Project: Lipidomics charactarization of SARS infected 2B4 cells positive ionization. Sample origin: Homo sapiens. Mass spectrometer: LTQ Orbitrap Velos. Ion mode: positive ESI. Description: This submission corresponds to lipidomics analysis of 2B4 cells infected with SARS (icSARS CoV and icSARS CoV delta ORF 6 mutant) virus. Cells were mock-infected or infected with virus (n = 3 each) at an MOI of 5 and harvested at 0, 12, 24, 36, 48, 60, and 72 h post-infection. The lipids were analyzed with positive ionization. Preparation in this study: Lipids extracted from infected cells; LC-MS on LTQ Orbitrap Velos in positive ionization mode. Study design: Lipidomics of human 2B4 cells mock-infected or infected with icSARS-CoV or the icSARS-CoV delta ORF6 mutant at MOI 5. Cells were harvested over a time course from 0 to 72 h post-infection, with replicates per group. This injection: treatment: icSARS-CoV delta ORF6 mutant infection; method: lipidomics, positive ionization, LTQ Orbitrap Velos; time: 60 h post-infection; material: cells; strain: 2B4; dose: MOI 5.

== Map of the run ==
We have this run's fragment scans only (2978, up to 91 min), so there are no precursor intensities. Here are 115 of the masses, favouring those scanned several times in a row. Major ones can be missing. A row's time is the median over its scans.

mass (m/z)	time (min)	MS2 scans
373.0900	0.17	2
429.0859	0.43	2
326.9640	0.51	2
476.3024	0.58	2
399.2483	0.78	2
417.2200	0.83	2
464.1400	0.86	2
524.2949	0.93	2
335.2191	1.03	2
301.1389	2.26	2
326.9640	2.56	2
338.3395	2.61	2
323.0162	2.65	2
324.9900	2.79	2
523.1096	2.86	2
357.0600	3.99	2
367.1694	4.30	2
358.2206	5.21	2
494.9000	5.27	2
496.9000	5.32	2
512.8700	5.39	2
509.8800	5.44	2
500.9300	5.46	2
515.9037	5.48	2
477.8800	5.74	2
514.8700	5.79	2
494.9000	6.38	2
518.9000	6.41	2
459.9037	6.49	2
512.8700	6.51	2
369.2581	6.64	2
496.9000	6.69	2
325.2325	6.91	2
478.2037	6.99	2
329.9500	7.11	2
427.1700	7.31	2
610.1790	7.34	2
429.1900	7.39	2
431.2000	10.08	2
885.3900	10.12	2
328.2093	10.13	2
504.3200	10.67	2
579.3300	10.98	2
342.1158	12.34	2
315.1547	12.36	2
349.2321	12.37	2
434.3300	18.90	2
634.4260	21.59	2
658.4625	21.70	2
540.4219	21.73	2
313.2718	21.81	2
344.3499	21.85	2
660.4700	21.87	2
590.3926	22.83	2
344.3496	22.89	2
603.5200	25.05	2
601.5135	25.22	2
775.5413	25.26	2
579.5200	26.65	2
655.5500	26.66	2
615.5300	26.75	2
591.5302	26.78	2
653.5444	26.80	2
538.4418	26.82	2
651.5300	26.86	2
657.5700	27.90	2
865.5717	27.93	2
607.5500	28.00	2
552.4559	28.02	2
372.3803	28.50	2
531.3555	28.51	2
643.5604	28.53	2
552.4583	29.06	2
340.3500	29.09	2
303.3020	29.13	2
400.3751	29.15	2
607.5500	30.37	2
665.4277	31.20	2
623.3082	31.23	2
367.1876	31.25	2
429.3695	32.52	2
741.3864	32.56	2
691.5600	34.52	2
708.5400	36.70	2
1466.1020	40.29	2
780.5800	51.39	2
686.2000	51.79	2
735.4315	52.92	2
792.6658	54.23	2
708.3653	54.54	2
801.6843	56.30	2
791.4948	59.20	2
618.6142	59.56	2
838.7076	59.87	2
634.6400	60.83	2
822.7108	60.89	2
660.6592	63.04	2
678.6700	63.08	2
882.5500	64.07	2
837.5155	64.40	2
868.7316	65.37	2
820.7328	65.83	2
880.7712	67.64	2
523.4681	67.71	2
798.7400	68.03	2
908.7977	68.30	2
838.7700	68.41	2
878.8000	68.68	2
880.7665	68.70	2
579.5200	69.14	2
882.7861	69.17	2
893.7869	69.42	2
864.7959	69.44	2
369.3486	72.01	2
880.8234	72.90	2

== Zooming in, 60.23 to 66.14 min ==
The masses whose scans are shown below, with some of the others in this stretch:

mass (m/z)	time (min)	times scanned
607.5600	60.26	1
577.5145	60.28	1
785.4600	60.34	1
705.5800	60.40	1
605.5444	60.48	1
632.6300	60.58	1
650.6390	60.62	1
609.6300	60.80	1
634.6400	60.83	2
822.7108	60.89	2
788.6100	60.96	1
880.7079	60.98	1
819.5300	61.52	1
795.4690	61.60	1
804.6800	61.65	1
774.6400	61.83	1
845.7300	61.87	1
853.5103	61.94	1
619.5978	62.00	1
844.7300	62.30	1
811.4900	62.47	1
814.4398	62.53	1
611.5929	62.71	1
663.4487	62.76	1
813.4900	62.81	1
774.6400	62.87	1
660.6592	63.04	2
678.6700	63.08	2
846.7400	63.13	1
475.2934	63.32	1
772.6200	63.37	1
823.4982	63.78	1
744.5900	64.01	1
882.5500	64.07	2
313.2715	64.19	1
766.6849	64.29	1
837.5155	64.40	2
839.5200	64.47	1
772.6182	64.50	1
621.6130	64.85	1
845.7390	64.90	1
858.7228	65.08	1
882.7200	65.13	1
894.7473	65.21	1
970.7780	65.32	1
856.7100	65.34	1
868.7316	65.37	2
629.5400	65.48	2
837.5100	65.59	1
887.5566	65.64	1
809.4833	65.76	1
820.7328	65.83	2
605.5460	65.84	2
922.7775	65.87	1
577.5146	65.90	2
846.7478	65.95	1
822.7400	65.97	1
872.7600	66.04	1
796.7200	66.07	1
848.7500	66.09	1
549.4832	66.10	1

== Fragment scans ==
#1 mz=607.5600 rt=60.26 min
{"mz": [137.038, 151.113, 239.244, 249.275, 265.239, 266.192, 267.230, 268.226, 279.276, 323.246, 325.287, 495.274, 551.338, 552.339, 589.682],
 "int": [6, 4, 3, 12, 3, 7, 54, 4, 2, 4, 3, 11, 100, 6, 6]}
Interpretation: The ion is C39H75O4+. A better scan would help confirm this.

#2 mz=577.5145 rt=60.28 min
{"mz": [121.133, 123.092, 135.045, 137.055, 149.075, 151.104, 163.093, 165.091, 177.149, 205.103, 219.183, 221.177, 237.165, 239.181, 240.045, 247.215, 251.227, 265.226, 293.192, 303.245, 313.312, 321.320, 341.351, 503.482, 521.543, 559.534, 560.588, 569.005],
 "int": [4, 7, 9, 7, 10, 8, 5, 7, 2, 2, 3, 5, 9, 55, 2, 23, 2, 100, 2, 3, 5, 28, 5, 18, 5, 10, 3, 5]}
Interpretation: The ion is C37H69O4+. A better scan would help confirm this.

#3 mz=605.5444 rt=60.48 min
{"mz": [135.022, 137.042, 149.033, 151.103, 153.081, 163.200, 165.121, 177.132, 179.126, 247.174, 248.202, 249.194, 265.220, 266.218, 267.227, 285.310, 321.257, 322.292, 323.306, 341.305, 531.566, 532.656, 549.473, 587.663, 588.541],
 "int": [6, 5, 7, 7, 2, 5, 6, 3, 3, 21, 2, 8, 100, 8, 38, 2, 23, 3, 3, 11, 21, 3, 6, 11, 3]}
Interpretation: The ion is C39H73O4+. A better scan would help confirm this.

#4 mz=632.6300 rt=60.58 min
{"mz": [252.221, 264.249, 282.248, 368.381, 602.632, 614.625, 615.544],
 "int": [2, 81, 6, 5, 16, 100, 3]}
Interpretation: The ion is C42H82NO2+. A better scan would help confirm this.

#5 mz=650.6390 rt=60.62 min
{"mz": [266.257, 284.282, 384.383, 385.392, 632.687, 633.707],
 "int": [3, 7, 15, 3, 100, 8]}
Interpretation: Ion formula probably C42H84NO3+.

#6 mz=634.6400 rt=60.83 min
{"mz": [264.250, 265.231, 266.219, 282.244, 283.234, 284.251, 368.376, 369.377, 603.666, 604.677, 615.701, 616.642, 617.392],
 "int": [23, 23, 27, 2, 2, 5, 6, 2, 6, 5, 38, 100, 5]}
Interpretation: Reads as inorganic or metal-containing ion. A better scan would help confirm this.

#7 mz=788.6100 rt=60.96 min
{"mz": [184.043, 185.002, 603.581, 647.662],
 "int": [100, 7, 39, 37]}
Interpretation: Ion formula probably C44H87NO8P+.

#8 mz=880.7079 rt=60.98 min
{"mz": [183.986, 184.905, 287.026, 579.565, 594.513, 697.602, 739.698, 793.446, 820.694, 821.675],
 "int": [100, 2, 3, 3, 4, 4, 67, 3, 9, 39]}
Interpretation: The ion is C52H99NO7P+. A better scan would help confirm this.

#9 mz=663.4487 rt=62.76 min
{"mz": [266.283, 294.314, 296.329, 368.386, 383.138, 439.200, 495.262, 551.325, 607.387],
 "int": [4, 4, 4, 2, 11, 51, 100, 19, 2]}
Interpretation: Tris(2,4-di-tert-butylphenyl)phosphate, C42H63O4P, [M+H]+, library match (level 2). SMILES CC(C)(C)c1ccc(OP(=O)(Oc2ccc(C(C)(C)C)cc2C(C)(C)C)Oc2ccc(C(C)(C)C)cc2C(C)(C)C)c(C(C)(C)C)c1.
Assigned peaks: 383.138 = C22H24O4P+ | 439.200 = C26H32O4P+ | 495.262 = C30H40O4P+ | 551.325 = C34H48O4P+ | 607.387 = C38H56O4P+ (loss of C4H8)

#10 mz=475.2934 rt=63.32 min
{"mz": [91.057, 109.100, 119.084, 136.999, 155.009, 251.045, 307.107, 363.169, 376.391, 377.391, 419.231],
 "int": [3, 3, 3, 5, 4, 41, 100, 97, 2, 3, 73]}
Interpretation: Likely formula C28H43O4P ([M+H]+, ion C28H44O4P+).
Assigned peaks: 136.999 = C3H6O4P+ | 251.045 = C12H12O4P+ | 307.107 = C16H20O4P+ | 363.169 = C20H28O4P+ | 419.231 = C24H36O4P+ (loss of C4H8)
Chance of each structure for C28H43O4P [M+H]+: bis(2,4-ditert-butylphenyl) hydrogen phosphate, CC(C)(C)c1ccc(OP(=O)(O)Oc2ccc(C(C)(C)C)cc2C(C)(C)C)c(C(C)(C)C)c1 0.36 | other 0.64

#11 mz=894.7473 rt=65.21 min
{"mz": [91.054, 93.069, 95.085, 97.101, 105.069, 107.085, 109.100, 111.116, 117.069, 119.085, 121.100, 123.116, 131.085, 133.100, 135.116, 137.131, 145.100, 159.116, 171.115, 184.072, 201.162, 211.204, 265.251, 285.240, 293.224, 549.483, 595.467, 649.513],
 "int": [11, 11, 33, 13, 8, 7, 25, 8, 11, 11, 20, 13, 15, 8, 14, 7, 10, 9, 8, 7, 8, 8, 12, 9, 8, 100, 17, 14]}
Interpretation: Lipid: TG 54:7 (C57H96O6, [M+NH4]+). Sum composition; the individual chains are not resolved.
Assigned peaks: 91.054 = C7H7+ | 93.069 = C7H9+ | 95.085 = C7H11+ | 97.101 = C7H13+ | 105.069 = C8H9+ | 107.085 = C8H11+ | 109.100 = C8H13+ | 111.116 = C8H15+ | 117.069 = C9H9+ | 119.085 = C9H11+ | 121.100 = C9H13+ | 123.116 = C9H15+ | 131.085 = C10H11+ | 133.100 = C10H13+ | 135.116 = C10H15+ | 137.131 = C10H17+ | 145.100 = C11H13+ | 159.116 = C12H15+ | 171.115 = C13H15+ | 201.162 = C15H21+ | 211.204 = C14H27O+ | 265.251 = C18H33O+ | 285.240 = C17H33O3+ | 293.224 = C22H29+ | 549.483 = C35H65O4+ | 595.467 = C39H63O4+ | 649.513 = C43H69O4+

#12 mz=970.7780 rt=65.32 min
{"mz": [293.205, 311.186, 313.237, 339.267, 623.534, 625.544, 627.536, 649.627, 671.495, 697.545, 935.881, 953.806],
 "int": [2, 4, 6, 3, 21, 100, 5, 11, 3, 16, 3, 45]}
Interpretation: Ion formula probably C63H104NO6+. A better scan would help confirm this.

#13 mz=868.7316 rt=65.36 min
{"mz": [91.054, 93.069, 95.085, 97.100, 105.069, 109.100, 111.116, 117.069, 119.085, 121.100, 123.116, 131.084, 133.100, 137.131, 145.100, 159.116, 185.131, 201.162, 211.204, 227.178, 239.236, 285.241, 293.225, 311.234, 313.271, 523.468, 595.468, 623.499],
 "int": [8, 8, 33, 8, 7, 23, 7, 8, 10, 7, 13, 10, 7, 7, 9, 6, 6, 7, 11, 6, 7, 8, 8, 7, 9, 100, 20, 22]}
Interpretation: Level 3: TG 52:6 | C55H94O6 | [M+NH4]+.
Assigned peaks: 91.054 = C7H7+ | 93.069 = C7H9+ | 95.085 = C7H11+ | 97.100 = C7H13+ | 105.069 = C8H9+ | 109.100 = C8H13+ | 111.116 = C8H15+ | 117.069 = C9H9+ | 119.085 = C9H11+ | 121.100 = C9H13+ | 123.116 = C9H15+ | 131.084 = C10H11+ | 133.100 = C10H13+ | 137.131 = C10H17+ | 145.100 = C11H13+ | 159.116 = C12H15+ | 185.131 = C14H17+ | 201.162 = C15H21+ | 211.204 = C14H27O+ | 227.178 = C17H23+ | 239.236 = C16H31O+ | 285.241 = C17H33O3+ | 293.225 = C22H29+ | 311.234 = C22H31O+ | 313.271 = C19H37O3+ | 523.468 = C33H63O4+ | 595.468 = C39H63O4+ | 623.499 = C41H67O4+

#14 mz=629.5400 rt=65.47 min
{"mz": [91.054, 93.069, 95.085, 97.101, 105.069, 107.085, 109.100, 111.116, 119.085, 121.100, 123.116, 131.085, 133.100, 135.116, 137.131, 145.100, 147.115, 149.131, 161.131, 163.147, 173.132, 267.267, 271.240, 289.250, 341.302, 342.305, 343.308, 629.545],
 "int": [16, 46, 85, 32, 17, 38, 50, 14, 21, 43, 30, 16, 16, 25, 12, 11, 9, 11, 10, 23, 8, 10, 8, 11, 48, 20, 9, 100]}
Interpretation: Tentative formulas, best first: C36H73N2O6+, score 0.34. Small ions: 173.132 C13H17+, 163.147 C12H19+, 161.131 C12H17+, 149.131 C11H17+, 147.115 C11H15+, 145.100 C11H13+, 137.131 C10H17+, 135.116 C10H15+, 133.100 C10H13+, 131.085 C10H11+, 123.116 C9H15+, 121.100 C9H13+, 119.085 C9H11+, 111.116 C8H15+, 109.100 C8H13+, 107.085 C8H11+, 105.069 C8H9+, 97.101 C7H13+, 95.085 C7H11+, 93.069 C7H9+, 91.054 C7H7+. Commonly read as 91.054 (benzyl or tropylium), though other structures fit.

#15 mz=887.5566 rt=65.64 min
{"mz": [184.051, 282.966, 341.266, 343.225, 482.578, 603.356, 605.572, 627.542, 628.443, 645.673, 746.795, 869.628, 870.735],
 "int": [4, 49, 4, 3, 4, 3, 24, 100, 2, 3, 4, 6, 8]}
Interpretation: Likely formula C45H85O13P ([M+Na]+, ion C45H85NaO13P+). A better scan would help confirm this.

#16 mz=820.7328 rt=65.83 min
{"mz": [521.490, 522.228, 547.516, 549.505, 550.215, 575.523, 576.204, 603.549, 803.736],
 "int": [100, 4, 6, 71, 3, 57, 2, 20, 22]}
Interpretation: The ion is C51H98NO6+. A better scan would help confirm this.
Assigned peaks: 521.490 = C34H65O3+ | 575.523 = C37H69NO3+• | 603.549 = C36H75O6+

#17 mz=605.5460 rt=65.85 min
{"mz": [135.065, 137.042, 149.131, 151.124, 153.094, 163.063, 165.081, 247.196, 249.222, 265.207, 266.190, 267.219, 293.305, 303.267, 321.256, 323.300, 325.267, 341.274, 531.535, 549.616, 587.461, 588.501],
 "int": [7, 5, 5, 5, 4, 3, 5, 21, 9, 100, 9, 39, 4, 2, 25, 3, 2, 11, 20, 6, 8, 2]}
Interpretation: Ion formula probably C39H73O4+.

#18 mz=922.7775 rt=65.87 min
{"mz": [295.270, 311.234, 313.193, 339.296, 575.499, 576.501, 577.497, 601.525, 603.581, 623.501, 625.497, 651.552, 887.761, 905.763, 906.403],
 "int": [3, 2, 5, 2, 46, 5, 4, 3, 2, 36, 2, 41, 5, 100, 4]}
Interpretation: The ion is C59H104NO6+.
Assigned peaks: 313.193 = C24H25+ | 575.499 = C37H67O4+ | 623.501 = C41H67O4+ | 651.552 = C40H75O6+

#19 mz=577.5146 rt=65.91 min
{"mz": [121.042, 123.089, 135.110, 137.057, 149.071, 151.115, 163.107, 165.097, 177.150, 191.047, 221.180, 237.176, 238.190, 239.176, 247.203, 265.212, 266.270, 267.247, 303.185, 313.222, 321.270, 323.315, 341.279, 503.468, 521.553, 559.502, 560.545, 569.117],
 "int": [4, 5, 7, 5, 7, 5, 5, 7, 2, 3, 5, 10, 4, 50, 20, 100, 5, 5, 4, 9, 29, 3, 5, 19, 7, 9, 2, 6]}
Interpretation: The ion is C37H69O4+. A better scan would help confirm this.

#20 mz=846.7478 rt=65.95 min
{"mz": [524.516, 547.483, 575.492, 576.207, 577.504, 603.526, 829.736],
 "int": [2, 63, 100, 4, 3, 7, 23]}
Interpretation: Ion formula probably C53H100NO6+.

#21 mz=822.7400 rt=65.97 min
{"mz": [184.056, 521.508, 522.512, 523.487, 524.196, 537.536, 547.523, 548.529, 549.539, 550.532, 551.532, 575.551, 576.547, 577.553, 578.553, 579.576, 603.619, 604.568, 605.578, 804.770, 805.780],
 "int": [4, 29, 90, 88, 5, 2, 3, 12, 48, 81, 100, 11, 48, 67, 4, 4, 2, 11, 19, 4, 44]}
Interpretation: Ion formula probably C51H98NO6+. What was isolated is the M+2 isotope of that ion.

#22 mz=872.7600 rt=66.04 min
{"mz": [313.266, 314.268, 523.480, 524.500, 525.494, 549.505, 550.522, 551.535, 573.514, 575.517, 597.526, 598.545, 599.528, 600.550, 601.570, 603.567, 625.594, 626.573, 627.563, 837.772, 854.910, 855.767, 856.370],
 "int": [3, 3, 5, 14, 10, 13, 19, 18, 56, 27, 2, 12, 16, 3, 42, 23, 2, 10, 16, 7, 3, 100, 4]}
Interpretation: Ion formula probably C55H102NO6+. A better scan would help confirm this.

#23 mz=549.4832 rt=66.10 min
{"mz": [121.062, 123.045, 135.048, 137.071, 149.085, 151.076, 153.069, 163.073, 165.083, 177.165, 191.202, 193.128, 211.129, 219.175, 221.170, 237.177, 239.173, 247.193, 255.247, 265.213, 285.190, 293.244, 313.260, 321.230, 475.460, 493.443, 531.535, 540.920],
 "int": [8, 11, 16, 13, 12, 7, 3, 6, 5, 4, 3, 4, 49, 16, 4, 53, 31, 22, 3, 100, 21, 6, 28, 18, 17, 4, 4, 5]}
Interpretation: The ion is C35H65O4+. A better scan would help confirm this.

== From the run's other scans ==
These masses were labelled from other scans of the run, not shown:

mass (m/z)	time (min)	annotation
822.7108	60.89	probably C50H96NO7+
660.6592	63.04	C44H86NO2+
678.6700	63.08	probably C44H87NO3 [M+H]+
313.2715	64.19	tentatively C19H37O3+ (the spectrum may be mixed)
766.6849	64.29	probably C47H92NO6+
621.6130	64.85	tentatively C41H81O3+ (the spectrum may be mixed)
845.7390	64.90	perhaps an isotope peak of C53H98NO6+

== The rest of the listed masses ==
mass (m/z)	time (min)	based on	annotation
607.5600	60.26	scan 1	probably C39H75O4+
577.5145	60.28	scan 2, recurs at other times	probably C37H69O4+ (perhaps background, or a peak's tail)
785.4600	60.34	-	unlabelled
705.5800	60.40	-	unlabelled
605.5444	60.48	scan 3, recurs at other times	probably C39H73O4+ (perhaps background, or a peak's tail)
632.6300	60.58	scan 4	probably C42H82NO2+
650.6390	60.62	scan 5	tentatively C42H84NO3+
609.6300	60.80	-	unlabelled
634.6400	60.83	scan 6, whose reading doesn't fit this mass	unlabelled
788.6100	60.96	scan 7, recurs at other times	tentatively C44H87NO8P+ (perhaps background, or a peak's tail)
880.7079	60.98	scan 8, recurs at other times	probably C52H99NO7P+ (perhaps background, or a peak's tail)
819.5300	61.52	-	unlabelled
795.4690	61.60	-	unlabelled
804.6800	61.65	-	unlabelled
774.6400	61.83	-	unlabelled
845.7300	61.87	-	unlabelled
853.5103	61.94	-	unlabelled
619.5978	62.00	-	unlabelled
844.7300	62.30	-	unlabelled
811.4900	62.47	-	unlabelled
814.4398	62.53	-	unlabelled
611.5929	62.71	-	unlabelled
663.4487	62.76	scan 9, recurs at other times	putatively Tris(2,4-di-tert-butylphenyl)phosphate, C42H63O4P [M+H]+, usually a lab contaminant (perhaps background, or a peak's tail)
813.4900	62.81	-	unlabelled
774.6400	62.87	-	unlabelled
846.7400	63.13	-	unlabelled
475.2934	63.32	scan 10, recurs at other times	probably C28H43O4P [M+H]+ (perhaps background, or a peak's tail)
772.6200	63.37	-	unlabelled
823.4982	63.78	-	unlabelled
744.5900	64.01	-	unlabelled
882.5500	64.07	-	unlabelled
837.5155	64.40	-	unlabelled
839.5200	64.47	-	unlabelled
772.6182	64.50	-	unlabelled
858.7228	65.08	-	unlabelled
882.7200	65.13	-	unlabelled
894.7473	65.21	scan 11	TG 54:7, C57H96O6 [M+NH4]+
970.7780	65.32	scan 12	tentatively C63H104NO6+
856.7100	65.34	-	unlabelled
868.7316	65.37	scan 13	TG 52:6, C55H94O6 [M+NH4]+
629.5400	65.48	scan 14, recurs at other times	unlabelled (perhaps background, or a peak's tail)
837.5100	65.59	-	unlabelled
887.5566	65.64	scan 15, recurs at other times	probably C45H85O13P [M+Na]+ (perhaps background, or a peak's tail)
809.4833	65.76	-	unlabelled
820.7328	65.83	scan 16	probably C51H98NO6+
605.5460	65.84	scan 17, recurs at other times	tentatively C39H73O4+ (perhaps background, or a peak's tail)
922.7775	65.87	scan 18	C59H104NO6+
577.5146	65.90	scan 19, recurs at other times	probably C37H69O4+ (perhaps background, or a peak's tail)
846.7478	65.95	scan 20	tentatively C53H100NO6+
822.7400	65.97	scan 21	perhaps an isotope peak of C51H98NO6+
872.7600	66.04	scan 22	tentatively C55H102NO6+
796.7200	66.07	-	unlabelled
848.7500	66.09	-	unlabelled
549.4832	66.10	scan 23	probably C35H65O4+